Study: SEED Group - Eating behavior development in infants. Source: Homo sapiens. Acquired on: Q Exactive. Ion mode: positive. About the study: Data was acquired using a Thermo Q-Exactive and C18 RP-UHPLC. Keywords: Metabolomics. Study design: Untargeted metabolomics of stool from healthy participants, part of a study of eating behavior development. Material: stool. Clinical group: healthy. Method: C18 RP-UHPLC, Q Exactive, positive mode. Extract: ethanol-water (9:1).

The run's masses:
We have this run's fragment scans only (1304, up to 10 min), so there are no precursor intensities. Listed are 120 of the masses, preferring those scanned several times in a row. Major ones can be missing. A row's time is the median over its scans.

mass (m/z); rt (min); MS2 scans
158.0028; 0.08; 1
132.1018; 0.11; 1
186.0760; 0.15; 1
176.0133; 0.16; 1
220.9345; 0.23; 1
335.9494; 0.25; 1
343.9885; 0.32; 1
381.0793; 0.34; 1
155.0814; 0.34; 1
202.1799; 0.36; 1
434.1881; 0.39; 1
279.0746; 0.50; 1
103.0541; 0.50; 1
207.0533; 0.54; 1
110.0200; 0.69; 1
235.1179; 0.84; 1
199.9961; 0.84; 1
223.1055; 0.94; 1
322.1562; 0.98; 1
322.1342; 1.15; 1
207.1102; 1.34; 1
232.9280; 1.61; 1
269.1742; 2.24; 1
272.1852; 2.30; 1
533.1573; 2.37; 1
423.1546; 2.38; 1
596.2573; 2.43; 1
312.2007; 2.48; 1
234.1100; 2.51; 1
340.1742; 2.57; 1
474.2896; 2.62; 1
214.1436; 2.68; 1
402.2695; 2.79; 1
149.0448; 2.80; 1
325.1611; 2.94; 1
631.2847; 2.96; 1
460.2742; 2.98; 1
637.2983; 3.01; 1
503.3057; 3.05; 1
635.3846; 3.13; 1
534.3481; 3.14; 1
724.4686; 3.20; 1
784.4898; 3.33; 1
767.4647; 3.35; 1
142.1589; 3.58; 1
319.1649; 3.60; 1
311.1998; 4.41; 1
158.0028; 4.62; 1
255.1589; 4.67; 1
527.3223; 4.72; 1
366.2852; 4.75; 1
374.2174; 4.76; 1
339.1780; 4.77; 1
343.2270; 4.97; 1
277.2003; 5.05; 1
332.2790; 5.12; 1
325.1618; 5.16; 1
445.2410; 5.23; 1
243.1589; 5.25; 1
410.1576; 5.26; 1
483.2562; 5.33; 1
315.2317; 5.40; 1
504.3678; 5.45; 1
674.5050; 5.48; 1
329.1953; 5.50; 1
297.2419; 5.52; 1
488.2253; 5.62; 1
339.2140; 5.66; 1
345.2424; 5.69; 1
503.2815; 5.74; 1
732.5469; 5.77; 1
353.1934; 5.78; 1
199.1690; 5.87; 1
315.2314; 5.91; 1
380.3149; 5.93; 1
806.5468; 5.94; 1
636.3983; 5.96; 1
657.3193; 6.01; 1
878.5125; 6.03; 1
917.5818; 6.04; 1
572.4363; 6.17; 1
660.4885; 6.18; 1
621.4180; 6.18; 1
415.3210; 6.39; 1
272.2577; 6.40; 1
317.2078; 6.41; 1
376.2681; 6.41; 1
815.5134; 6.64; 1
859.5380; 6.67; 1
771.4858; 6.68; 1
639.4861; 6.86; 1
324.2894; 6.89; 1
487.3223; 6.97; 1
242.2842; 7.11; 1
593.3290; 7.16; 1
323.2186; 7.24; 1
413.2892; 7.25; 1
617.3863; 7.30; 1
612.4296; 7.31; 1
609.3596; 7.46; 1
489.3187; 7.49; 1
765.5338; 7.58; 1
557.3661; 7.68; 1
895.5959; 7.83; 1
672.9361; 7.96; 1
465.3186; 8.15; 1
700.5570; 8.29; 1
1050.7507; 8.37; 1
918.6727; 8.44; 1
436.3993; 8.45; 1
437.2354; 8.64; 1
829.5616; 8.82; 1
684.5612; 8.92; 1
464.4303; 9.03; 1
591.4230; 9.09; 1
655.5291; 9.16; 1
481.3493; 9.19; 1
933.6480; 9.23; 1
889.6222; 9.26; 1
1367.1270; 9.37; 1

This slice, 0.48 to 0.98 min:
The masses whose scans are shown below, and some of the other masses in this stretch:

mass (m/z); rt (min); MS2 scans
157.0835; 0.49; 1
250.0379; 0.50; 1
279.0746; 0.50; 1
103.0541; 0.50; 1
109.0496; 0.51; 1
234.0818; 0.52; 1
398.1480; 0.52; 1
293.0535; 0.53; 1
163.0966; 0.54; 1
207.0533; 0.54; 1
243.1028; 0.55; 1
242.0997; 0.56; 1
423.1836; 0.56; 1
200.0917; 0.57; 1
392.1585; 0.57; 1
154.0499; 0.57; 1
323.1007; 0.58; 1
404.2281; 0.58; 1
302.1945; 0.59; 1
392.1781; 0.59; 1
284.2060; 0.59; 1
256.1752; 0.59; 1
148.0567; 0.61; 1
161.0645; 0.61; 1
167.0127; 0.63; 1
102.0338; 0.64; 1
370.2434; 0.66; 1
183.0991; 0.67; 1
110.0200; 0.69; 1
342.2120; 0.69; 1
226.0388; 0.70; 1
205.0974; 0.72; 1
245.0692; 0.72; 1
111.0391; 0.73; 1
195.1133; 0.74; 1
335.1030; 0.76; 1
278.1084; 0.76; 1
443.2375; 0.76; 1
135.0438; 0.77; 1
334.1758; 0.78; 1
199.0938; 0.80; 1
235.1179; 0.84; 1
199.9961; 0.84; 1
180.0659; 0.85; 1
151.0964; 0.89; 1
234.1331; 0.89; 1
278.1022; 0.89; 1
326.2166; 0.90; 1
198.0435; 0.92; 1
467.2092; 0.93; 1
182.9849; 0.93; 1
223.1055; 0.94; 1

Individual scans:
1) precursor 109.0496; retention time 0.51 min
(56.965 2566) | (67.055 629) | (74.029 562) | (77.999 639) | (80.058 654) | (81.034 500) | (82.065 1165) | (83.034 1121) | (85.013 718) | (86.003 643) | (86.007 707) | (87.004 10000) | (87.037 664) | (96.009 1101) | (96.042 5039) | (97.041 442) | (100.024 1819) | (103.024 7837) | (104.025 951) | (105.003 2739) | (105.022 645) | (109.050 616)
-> Reads as magnesium adduct ion (MgC5H9O+). Estimated probability 0.75.

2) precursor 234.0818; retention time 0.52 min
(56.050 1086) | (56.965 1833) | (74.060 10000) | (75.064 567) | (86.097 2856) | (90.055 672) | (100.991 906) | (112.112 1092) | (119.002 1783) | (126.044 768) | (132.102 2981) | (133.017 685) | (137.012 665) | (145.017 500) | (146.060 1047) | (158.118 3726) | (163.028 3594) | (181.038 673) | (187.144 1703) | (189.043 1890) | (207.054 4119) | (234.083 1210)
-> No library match. No formula scored well. Fragments with one fitting formula: 56.050 C3H6N+.

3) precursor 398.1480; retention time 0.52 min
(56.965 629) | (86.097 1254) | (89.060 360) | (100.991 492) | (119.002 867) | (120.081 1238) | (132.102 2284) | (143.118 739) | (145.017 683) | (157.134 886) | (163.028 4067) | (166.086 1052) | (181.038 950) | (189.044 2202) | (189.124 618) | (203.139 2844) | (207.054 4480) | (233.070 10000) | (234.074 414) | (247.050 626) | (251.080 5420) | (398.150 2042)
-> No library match. No formula scored well. Fragments with one fitting formula: 157.134 C8H17N2O+, 143.118 C7H15N2O+, 132.102 C6H14NO2+, 120.081 C8H10N+, 86.097 C5H12N+.

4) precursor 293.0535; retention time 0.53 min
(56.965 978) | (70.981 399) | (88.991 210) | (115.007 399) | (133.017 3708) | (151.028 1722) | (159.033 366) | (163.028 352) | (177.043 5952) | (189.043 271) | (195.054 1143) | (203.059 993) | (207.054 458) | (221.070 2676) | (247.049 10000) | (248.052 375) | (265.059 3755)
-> Reads as calcium adduct ion (CaC9H17O8+). Estimated probability 0.74.

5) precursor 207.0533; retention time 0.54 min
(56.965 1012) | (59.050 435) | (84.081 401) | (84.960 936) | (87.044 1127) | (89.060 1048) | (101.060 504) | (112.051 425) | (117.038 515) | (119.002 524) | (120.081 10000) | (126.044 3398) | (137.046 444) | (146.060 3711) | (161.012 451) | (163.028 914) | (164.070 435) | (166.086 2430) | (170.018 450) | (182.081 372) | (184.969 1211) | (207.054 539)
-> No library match. No formula scored well. Fragments with one fitting formula: 101.060 C5H9O2+, 89.060 C4H9O2+, 87.044 C4H7O2+.

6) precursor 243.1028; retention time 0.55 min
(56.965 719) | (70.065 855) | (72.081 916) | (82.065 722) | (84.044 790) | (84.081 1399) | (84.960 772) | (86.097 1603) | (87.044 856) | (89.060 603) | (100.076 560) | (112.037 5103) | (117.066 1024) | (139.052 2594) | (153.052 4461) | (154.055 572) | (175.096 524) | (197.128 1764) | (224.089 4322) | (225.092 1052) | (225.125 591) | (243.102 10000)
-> Tentatively pantothenic acid, CC(C)(CO)C(O)C(=O)NCCC(=O)O (C9H17NO5, [M+Na]+). The selected precursor is its M+1 isotope peak. Estimated probability 0.70.

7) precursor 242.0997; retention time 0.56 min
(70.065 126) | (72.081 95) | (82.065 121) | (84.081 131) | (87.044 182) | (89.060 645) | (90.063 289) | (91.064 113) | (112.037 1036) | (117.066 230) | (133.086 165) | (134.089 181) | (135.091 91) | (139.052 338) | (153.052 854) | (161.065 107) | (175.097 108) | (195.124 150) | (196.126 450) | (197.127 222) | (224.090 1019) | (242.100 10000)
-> Tentatively pantothenic acid, CC(C)(CO)C(O)C(=O)NCCC(=O)O (C9H17NO5, [M+Na]+). Estimated probability 0.58.
Candidates for C9H17NO5 [M+Na]+, with the chance of each: 0.58 pantothenic acid, CC(C)(CO)C(O)C(=O)NCCC(=O)O | 0.42 not listed
Assigned peaks: 242.100 C9H17NNaO5+ (precursor) | 224.090 C9H15NNaO4+ (H2O lost) | 175.097 C8H15O4+ (CH2NNaO lost) | 153.052 C6H10NaO3+ (C3H7NO2 lost) | 112.037 C3H7NNaO2+ | 89.060 C4H9O2+ | 87.044 C4H7O2+ | 84.081 C5H10N+ | 82.065 C5H8N+ | 72.081 C4H10N+ | 70.065 C4H8N+

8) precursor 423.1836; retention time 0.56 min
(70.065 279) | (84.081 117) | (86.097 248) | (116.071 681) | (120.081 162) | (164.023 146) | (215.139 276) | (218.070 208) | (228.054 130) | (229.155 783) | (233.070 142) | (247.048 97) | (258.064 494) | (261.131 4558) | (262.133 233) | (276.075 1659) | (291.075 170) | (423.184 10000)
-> Likely formula C16H32O11 ([M+Na]+, ion C16H32NaO11+). Another ion of the same compound would help confirm this. Estimated probability 0.83.
Assigned peaks: 423.184 C16H32NaO11+ (precursor) | 261.131 C10H22NaO6+

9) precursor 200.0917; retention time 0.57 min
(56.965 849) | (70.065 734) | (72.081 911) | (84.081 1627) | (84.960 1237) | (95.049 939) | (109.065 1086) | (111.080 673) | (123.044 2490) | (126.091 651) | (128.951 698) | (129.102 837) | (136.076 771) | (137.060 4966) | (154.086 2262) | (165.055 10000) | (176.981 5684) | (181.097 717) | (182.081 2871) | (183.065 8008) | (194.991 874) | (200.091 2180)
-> Ion formula C9H14NO4+; adduct and structure open. Estimated probability 0.99.
Assigned peaks: 200.091 C9H14NO4+ (precursor) | 183.065 C9H11O4+ (NH3 lost) | 182.081 C9H12NO3+ (H2O lost) | 165.055 C9H9O3+ (H2O + NH3 lost) | 154.086 C8H12NO2+ (CH2O2 lost) | 137.060 C8H9O2+ (CH5NO2 lost) | 136.076 C8H10NO+ (CH2O2 + H2O lost) | 126.091 C7H12NO+ (C2H2O3 lost) | 123.044 C7H7O2+ (C2H7NO2 lost) | 111.080 C7H11O+ (C2H3NO3 lost) | 109.065 C7H9O+ (C2H5NO3 lost) | 95.049 C6H7O+ | 84.081 C5H10N+ | 72.081 C4H10N+ | 70.065 C4H8N+

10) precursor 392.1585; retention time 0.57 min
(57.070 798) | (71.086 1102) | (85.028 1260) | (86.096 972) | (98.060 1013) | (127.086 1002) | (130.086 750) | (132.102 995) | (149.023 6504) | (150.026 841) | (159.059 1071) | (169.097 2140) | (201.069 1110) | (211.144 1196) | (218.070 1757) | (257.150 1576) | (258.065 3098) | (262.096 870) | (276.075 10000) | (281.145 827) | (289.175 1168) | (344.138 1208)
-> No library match. No formula scored well. Fragments with one fitting formula: 130.086 C6H12NO2+, 98.060 C5H8NO+, 86.096 C5H12N+, 85.028 C4H5O2+, 71.086 C5H11+, 57.070 C4H9+.

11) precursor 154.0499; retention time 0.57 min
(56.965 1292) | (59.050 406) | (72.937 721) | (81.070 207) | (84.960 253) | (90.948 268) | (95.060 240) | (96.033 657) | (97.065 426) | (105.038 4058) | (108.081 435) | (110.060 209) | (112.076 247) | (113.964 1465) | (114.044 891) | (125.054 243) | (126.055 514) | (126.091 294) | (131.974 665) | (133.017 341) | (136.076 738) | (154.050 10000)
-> Tentative composition C7H8NO3+.

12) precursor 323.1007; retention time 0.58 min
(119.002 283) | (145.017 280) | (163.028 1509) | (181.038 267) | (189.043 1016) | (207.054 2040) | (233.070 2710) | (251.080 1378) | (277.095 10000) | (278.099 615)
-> Reads as metal adduct ion. Estimated probability 0.51.

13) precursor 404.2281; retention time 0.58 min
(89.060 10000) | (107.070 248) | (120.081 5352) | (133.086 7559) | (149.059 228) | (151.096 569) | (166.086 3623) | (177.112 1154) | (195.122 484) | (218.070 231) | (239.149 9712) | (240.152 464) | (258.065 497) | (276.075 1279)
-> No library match. Ranked ion formulas (unconfirmed): C19H34NO8+ 0.86. Top candidate: [M+NH4]+ of C19H30O8. Under C19H34NO8+: assigned ions: 239.149 C10H23O6+, 195.122 C8H19O5+, 177.112 C8H17O4+, 166.086 C9H12NO2+, 151.096 C6H15O4+, 89.060 C4H9O2+.

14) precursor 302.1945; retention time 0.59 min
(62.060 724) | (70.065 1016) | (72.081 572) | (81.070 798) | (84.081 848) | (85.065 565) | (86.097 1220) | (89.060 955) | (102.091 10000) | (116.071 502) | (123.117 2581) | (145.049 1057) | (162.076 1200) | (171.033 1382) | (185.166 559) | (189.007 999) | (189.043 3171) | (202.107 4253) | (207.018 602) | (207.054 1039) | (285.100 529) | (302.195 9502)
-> Likely formula C15H27NO5 ([M+H]+, ion C15H28NO5+). Estimated probability 0.81.
Candidates for C15H27NO5 [M+H]+, with the chance of each: 0.23 CC1(C)CC(O)CC(C)(C)N1CCOC(=O)CCC(=O)O | 0.17 CC1(C)CC(OC(=O)CCC(=O)O)CC(C)(C)N1CCO | 0.60 not listed
Assigned peaks: 302.195 C15H28NO5+ (precursor) | 202.107 C9H16NO4+ | 162.076 C6H12NO4+ | 145.049 C6H9O4+ | 123.117 C9H15+ | 116.071 C5H10NO2+ | 102.091 C5H12NO+ | 89.060 C4H9O2+ | 86.097 C5H12N+ | 85.065 C5H9O+ | 84.081 C5H10N+ | 81.070 C6H9+ | 72.081 C4H10N+ | 70.065 C4H8N+ | 62.060 C2H8NO+

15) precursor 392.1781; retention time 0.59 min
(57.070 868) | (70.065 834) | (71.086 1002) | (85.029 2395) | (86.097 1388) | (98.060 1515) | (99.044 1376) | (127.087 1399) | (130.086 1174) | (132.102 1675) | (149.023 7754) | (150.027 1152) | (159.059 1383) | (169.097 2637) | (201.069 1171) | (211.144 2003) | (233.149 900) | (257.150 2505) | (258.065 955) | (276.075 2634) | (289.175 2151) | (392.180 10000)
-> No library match. No formula scored well. Fragments with one fitting formula: 132.102 C6H14NO2+, 98.060 C5H8NO+, 86.097 C5H12N+, 85.029 C4H5O2+, 71.086 C5H11+, 70.065 C4H8N+, 57.070 C4H9+. Possible markers: 86.097 (leucine or isoleucine immonium).

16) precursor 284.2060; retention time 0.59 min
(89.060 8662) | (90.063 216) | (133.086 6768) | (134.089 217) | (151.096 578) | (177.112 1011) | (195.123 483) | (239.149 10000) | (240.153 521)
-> Tentatively 3,6,9,12,15-Pentaoxaheptadecan-1-ol, CCOCCOCCOCCOCCOCCO (C12H26O6, [M+NH4]+). Estimated probability 0.55. Class: Organooxygen compounds.
Candidates for C12H26O6 [M+NH4]+, with the chance of each: 0.55 3,6,9,12,15-Pentaoxaheptadecan-1-ol, CCOCCOCCOCCOCCOCCO | 0.45 not listed
Assigned peaks: 239.149 C10H23O6+ (C2H7N lost) | 195.123 C8H19O5+ (C4H11NO lost) | 151.096 C6H15O4+ | 89.060 C4H9O2+

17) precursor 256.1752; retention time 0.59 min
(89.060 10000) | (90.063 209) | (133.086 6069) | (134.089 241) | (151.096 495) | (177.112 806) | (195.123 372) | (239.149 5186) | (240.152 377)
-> [M+NH4]+ of C10H22O6; probably pentaethylene glycol, OCCOCCOCCOCCOCCO or a near isomer. Estimated probability 0.75.
Candidates for C10H22O6 [M+NH4]+, with the chance of each: 0.46 pentaethylene glycol, OCCOCCOCCOCCOCCO | 0.54 not listed
Assigned peaks: 239.149 C10H23O6+ (NH3 lost) | 177.112 C8H17O4+ | 151.096 C6H15O4+ | 89.060 C4H9O2+

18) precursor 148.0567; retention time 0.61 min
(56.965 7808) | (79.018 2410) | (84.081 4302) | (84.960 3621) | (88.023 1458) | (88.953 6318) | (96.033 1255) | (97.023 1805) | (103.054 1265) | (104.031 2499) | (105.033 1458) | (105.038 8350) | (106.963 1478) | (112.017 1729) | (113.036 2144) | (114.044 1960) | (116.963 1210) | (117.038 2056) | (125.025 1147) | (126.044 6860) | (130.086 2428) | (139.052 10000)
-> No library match. No formula scored well.

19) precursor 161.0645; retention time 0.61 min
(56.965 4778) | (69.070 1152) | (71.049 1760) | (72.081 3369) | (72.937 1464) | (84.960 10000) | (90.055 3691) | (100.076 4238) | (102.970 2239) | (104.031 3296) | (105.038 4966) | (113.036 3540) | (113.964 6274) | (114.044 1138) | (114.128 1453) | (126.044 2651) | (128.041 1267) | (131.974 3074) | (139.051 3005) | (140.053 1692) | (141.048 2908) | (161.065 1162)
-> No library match. No formula scored well. Fragments with one fitting formula: 71.049 C4H7O+, 69.070 C5H9+.

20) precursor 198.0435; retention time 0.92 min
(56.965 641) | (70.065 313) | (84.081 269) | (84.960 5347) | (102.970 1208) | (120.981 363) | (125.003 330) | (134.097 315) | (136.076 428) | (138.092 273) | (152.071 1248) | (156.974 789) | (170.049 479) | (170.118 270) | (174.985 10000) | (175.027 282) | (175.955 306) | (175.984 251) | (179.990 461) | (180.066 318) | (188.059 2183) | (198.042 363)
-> Reads as calcium adduct ion (CaC7H12NO3+). Estimated probability 0.58.

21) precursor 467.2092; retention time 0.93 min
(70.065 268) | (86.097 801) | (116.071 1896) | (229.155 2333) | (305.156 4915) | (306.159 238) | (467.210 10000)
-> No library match. No formula scored well. Precursor loses C6H10O5 to 305.156. Fragments with one fitting formula: 116.071 C5H10NO2+, 86.097 C5H12N+, 70.065 C4H8N+. Possible markers: 86.097 (leucine or isoleucine immonium).

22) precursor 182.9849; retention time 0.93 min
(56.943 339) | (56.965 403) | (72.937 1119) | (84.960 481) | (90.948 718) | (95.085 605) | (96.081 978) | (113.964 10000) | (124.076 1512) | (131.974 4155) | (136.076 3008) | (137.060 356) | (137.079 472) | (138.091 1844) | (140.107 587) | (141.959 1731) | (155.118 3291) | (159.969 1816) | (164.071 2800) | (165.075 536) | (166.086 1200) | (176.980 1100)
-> Reads as inorganic or metal-containing ion. This scan alone may not settle the call. Estimated probability 0.78.

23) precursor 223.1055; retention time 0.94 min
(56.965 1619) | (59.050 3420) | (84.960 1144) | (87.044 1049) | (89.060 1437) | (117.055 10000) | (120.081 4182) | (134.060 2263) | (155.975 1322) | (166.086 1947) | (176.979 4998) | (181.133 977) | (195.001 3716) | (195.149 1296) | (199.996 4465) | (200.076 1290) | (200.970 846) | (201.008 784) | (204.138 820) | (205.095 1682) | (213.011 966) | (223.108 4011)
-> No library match. No formula scored well. Precursor loses H2O to 205.095. Fragments with one fitting formula: 117.055 C5H9O3+, 89.060 C4H9O2+, 87.044 C4H7O2+, 59.050 C3H7O+.

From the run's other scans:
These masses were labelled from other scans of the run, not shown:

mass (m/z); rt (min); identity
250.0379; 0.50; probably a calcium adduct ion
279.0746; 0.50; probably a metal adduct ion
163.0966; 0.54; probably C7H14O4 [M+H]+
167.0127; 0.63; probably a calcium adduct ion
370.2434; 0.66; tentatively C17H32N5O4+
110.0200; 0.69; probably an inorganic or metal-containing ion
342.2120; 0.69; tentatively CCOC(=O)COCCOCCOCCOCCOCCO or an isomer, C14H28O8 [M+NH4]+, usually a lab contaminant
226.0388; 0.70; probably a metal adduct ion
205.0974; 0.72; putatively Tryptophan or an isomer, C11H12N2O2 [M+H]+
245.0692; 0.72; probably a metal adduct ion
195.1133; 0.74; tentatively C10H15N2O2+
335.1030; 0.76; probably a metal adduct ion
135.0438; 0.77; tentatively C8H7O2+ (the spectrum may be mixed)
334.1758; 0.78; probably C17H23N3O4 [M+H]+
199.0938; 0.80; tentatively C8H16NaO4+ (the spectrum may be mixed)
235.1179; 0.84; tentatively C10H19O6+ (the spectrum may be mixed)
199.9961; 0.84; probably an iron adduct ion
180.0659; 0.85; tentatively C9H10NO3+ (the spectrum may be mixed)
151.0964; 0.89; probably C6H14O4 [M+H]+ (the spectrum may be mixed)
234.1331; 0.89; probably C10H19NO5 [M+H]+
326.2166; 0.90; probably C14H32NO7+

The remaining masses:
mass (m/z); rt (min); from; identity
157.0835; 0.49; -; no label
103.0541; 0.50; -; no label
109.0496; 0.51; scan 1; probably a magnesium adduct ion
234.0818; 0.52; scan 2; no label
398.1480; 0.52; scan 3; no label
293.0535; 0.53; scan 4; probably a calcium adduct ion
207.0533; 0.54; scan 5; no label
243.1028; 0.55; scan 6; perhaps an isotope peak of C9H17NNaO5+
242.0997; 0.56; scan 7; tentatively pantothenic acid, C9H17NO5 [M+Na]+
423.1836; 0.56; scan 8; probably C16H32O11 [M+Na]+
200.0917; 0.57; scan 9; C9H14NO4+
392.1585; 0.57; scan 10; no label
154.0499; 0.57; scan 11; tentatively C7H8NO3+
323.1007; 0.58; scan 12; probably a metal adduct ion
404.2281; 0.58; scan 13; no label
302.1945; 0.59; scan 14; probably C15H27NO5 [M+H]+
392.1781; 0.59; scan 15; no label
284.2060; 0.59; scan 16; tentatively 3,6,9,12,15-Pentaoxaheptadecan-1-ol, C12H26O6 [M+NH4]+, usually a lab contaminant
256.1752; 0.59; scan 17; likely pentaethylene glycol or an isomer, C10H22O6 [M+NH4]+, usually a lab contaminant
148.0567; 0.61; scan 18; no label
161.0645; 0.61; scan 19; no label
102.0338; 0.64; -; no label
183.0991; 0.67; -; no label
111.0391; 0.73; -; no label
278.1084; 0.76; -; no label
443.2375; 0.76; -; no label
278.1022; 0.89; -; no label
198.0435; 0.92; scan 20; probably a calcium adduct ion
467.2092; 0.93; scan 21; no label
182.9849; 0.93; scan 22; probably an inorganic or metal-containing ion
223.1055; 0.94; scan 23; no label